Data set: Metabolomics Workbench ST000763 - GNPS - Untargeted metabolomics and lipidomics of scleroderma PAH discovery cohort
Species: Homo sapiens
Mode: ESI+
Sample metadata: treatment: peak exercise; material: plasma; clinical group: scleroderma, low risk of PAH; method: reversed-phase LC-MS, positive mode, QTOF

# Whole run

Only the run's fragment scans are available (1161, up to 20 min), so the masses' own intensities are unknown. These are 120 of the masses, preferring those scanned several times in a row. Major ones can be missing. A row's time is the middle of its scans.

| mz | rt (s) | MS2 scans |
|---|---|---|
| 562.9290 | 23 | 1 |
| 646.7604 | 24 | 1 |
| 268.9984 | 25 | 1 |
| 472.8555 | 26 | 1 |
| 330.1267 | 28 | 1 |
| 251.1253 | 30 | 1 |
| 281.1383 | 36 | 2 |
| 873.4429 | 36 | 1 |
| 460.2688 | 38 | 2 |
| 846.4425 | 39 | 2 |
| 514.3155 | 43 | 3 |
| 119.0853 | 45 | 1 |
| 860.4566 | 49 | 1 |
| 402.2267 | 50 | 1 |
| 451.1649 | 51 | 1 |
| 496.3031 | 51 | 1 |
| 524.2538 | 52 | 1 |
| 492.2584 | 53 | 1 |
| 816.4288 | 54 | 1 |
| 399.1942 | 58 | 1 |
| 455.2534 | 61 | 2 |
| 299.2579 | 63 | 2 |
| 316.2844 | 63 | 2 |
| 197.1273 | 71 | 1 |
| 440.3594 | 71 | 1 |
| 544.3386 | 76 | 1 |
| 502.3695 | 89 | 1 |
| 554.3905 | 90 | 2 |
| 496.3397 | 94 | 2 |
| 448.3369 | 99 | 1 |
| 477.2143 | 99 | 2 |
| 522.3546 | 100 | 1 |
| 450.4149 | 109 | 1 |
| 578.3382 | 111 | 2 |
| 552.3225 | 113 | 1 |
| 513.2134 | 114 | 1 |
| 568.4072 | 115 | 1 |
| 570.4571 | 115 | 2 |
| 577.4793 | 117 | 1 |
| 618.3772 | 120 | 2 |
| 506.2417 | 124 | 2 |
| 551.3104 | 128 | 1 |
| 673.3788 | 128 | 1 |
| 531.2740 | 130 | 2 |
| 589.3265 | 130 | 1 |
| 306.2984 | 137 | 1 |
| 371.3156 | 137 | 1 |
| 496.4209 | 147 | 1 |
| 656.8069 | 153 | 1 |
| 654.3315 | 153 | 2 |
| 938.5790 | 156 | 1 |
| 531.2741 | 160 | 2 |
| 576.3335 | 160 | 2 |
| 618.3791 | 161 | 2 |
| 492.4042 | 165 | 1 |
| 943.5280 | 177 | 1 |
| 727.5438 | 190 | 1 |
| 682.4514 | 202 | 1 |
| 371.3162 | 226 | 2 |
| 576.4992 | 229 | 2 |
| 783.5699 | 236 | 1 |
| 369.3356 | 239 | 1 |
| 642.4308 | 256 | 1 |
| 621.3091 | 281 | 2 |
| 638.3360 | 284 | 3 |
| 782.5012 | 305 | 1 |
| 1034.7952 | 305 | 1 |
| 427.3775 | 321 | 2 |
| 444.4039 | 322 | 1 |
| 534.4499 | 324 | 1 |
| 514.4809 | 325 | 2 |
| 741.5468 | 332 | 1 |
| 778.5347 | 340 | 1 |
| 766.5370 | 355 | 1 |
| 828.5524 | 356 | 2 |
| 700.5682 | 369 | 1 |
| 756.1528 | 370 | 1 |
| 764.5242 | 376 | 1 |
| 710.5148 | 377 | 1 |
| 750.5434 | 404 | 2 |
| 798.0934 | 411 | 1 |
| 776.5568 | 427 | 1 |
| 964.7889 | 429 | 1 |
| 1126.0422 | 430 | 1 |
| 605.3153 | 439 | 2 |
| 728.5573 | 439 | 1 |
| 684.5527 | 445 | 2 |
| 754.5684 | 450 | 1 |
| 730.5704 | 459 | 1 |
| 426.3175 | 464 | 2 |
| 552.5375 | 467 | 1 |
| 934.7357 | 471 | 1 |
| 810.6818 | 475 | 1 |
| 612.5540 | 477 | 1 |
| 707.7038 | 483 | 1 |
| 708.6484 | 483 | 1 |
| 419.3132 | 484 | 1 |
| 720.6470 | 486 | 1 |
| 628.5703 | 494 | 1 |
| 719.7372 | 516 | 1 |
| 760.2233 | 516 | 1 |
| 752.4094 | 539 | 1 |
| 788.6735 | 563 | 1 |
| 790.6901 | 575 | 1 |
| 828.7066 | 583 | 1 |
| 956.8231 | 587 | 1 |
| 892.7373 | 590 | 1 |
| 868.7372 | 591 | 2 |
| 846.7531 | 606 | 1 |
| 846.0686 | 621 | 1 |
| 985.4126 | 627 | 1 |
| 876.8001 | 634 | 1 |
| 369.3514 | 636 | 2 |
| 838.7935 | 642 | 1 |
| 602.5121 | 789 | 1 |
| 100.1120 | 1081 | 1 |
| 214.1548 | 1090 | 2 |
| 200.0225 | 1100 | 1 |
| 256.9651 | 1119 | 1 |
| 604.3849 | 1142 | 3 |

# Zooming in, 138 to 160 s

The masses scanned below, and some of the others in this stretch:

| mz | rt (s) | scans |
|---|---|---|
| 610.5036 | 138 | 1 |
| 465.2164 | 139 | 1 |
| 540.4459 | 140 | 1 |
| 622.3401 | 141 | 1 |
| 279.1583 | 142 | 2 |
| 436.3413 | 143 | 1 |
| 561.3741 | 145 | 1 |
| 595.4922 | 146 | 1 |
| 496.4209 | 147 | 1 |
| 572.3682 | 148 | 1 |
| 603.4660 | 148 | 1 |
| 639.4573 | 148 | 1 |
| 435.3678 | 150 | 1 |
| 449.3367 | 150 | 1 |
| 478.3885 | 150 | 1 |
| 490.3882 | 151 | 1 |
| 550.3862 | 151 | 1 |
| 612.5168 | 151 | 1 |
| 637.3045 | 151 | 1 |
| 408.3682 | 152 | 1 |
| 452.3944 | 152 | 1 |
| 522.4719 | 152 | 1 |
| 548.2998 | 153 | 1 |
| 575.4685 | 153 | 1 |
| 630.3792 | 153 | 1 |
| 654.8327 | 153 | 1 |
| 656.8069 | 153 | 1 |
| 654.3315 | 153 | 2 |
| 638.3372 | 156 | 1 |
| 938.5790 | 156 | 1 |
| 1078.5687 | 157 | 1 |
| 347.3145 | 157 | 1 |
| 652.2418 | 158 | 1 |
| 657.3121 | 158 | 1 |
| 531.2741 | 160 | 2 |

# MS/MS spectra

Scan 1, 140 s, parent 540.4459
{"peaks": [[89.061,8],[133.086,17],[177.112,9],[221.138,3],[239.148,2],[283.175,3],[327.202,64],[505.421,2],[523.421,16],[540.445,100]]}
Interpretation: C28H62NO8+; most likely C28H58O8 as [M+NH4]+. No structure assigned.
Annotated peaks:
  540.445: precursor
  523.421: C28H59O8+
  327.202: C14H31O8+
  283.175: C12H27O7+
Structure candidates for C28H58O8 [M+NH4]+, most likely first:
  CCCCCCCCCCCCCCOCCOCCOCCOCCOCCOCCOCCO 0.26
  CCCCCCCCCCCCC(C)OCCOCCOCCOCCOCCOCCOCCO (in silico) 0.06
  none of these 0.68

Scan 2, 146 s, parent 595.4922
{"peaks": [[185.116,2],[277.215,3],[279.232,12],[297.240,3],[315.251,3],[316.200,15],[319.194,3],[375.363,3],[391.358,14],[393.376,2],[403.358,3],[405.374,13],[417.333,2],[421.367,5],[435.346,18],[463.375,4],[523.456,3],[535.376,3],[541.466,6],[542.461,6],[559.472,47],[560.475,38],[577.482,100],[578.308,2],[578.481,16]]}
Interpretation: C36H67O6+; most likely C36H66O6 as [M+H]+. No structure assigned.
Annotated peaks:
  577.482: C36H65O5+
  559.472: C36H63O4+
  435.346: C27H47O4+
  421.367: C27H49O3+
  405.374: C27H49O2+
  391.358: C26H47O2+
  279.232: C18H31O2+

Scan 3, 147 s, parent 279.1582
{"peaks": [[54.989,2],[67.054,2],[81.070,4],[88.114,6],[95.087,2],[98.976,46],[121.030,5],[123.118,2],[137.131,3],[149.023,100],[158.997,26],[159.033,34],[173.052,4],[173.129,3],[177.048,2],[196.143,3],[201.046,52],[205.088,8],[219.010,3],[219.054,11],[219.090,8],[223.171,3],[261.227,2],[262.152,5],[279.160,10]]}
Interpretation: Best ion formula, uncertain: C16H23O4+. Possibly formed in the source.

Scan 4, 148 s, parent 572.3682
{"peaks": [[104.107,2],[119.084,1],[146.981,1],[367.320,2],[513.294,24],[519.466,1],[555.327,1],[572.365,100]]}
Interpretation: Mass differences fit C3H9N to 513.294. Ranked ion formulas (unconfirmed): C28H56NNaO7P+, score 0.66. If right, neutral C28H56NO7P, [M+Na]+. If C28H56NNaO7P+: fragment formulas: 513.294 C25H47NaO7P+, 146.981 C2H5NaO4P+, 104.107 C5H14NO+. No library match.

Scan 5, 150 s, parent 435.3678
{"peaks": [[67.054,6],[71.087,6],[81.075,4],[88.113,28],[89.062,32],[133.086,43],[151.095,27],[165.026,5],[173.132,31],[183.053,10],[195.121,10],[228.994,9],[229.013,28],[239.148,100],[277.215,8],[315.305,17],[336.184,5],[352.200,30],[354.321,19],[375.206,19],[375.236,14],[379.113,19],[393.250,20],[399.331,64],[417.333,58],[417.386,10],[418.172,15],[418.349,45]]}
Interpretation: Best ion formula, uncertain: C24H51O6+.

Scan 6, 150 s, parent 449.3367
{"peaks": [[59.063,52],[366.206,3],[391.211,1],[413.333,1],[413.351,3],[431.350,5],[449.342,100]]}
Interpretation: Best ion formula, uncertain: C29H46NaO2+. This ion alone may not settle the call.

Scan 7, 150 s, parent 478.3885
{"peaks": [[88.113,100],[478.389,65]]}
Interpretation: Best ion formula, uncertain: C29H52NO4+.
Annotated peaks:
  478.389: precursor
  88.113: C5H14N+

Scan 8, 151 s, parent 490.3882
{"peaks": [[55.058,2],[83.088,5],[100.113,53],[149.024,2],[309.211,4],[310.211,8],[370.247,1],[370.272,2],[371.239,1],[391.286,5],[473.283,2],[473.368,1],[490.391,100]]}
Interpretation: C30H52NO4+; most likely C30H51NO4 as [M+H]+. No structure assigned. Likely class: Steroids and steroid derivatives. This scan alone may not settle the call.
Annotated peaks:
  490.391: precursor
  391.286: C24H39O4+
  100.113: C6H14N+

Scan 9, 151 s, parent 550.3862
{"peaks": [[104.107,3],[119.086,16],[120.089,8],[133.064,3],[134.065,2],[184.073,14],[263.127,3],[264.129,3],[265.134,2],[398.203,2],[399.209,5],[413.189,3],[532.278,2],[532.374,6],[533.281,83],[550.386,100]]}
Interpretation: Ion formula C28H57NO7P+; adduct and structure open.

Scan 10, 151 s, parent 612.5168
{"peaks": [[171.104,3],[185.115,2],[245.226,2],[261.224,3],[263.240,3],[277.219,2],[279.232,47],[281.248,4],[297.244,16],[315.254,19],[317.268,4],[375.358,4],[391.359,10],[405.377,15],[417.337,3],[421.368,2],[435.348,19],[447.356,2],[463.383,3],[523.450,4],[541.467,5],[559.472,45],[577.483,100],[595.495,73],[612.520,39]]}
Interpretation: Elutes with scan 2, and the two masses fit one molecule, C36H66O6, as [M+H]+ there and [M+NH4]+ here. That would make the ion C36H70NO6+.
Annotated peaks:
  612.520: precursor
  595.495: C36H67O6+
  577.483: C36H65O5+
  559.472: C36H63O4+
  391.359: C26H47O2+
  317.268: C18H37O4+
  315.254: C18H35O4+
  297.244: C18H33O3+
  279.232: C18H31O2+

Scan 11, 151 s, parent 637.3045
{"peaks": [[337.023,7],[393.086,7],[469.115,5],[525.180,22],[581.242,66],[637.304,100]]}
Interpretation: Best ion formula, uncertain: C33H51O8P2+. This ion alone may not settle the call.
Annotated peaks:
  637.304: precursor
  581.242: C29H43O8P2+
  525.180: C25H35O8P2+
  469.115: C21H27O8P2+
  393.086: C15H23O8P2+
  337.023: C11H15O8P2+

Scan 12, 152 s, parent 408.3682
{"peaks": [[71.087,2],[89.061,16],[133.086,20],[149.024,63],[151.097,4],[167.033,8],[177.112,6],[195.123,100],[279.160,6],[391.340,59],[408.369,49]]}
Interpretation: Tentatively 2-[2-[2-(2-tetradecoxyethoxy)ethoxy]ethoxy]ethanol, CCCCCCCCCCCCCCOCCOCCOCCOCCO or a related isomer (C22H46O5, [M+NH4]+). Likely class: Organooxygen compounds.
Annotated peaks:
  408.369: precursor
  391.340: C22H47O5+
  195.123: C8H19O5+
  151.097: C6H15O4+

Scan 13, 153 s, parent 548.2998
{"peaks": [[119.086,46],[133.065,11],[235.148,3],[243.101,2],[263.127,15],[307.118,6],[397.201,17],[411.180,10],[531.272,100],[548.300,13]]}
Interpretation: C33H42NO6+; most likely C33H38O6 as [M+NH4]+. No structure assigned.
Annotated peaks:
  548.300: precursor
  531.272: C33H39O6+
  411.180: C24H27O6+
  397.201: C24H29O5+
  307.118: C16H19O6+
  263.127: C15H19O4+
  133.065: C9H9O+
  119.086: C9H11+

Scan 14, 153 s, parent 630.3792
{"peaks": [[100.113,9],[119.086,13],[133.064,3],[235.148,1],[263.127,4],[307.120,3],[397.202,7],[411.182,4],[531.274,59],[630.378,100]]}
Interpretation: Low-mass fragments fit 119.086 C9H11+. Ranked ion formulas (unconfirmed): C39H52NO6+, score 0.28. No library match.

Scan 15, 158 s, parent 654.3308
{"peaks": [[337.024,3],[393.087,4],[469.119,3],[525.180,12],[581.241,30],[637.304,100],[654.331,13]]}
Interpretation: [M+NH4]+ of C33H50O8P2; best candidate, uncertain: CC(C)(C)c1ccc(OP2(=O)OCC3(CO2)COP(=O)(Oc2ccc(C(C)(C)C)cc2C(C)(C)C)OC3)c(C(C)(C)C)c1.
Annotated peaks:
  654.331: precursor
  637.304: C33H51O8P2+
  581.241: C29H43O8P2+
  525.180: C25H35O8P2+
Structure candidates for C33H50O8P2 [M+NH4]+, most likely first:
  CC(C)(C)c1ccc(OP2(=O)OCC3(CO2)COP(=O)(Oc2ccc(C(C)(C)C)cc2C(C)(C)C)OC3)c(C(C)(C)C)c1 0.63
  none of these 0.37

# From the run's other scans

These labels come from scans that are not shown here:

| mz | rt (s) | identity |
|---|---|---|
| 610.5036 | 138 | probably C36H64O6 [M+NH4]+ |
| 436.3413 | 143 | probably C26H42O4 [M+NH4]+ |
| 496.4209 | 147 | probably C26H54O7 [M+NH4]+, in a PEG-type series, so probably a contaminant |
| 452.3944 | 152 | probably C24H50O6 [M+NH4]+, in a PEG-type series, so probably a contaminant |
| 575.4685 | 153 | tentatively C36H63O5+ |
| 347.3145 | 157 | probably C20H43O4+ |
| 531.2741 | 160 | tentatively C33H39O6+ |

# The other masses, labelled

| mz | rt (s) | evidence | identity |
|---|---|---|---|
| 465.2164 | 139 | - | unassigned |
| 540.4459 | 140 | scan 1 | probably C28H58O8 [M+NH4]+, in a PEG-type series, so probably a contaminant |
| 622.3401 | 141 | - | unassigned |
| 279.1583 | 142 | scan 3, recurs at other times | tentatively C16H23O4+ (perhaps background, or a peak's tail) |
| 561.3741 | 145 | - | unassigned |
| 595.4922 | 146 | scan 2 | probably C36H66O6 [M+H]+ |
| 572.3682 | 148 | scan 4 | unassigned |
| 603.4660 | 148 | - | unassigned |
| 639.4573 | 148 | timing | probably [M+2Na-H]+ of the molecule that gives 595.4922 (C36H66O6) |
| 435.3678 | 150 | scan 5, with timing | probably [M+H]+ of the molecule that gives 452.3944 (C24H50O6), in a PEG-type series, so probably a contaminant |
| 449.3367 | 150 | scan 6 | tentatively C29H46NaO2+ |
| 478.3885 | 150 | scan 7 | tentatively C29H52NO4+ |
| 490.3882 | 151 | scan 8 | probably C30H51NO4 [M+H]+ |
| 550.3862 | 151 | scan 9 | probably C28H57NO7P+ |
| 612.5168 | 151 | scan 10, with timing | probably [M+NH4]+ of the molecule that gives 595.4922 (C36H66O6) |
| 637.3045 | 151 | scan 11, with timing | probably [M+H]+ of the molecule that gives 654.3315 (C33H50O8P2), usually a lab contaminant |
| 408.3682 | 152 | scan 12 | tentatively 2-[2-[2-(2-tetradecoxyethoxy)ethoxy]ethoxy]ethanol or an isomer, C22H46O5 [M+NH4]+, usually a lab contaminant |
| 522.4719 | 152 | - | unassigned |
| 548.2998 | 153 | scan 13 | probably C33H38O6 [M+NH4]+ |
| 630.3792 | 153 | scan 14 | unassigned |
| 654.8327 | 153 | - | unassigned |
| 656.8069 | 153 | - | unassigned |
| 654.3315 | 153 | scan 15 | tentatively CC(C)(C)c1ccc(OP2(=O)OCC3(CO2)COP(=O)(Oc2ccc(C(C)(C)C)cc2C(C)(C)C)OC3)c(C(C)(C)C)c1, C33H50O8P2 [M+NH4]+, usually a lab contaminant |
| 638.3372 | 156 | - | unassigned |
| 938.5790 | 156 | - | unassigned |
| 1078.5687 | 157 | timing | probably [2M+NH4]+ of the molecule that gives 548.2998 (C33H38O6) |
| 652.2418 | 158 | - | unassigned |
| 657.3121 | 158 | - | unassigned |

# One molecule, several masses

- At 146 s, 3 masses probably come from one molecule, C36H66O6: 595.4922 [M+H]+, 612.5168 [M+NH4]+ and 639.4573 [M+2Na-H]+.
- At 152 s, 2 masses probably come from one molecule, C24H50O6, in a PEG-type series, so probably a contaminant: 452.3944 [M+NH4]+ and 435.3678 [M+H]+.
- At 153 s, 2 masses probably come from one molecule, C33H38O6: 548.2998 [M+NH4]+ and 1078.5687 [2M+NH4]+.
- At 153 s, 2 masses probably come from one molecule, tentatively CC(C)(C)c1ccc(OP2(=O)OCC3(CO2)COP(=O)(Oc2ccc(C(C)(C)C)cc2C(C)(C)C)OC3)c(C(C)(C)C)c1 (C33H50O8P2), usually a lab contaminant: 654.3315 [M+NH4]+ and 637.3045 [M+H]+.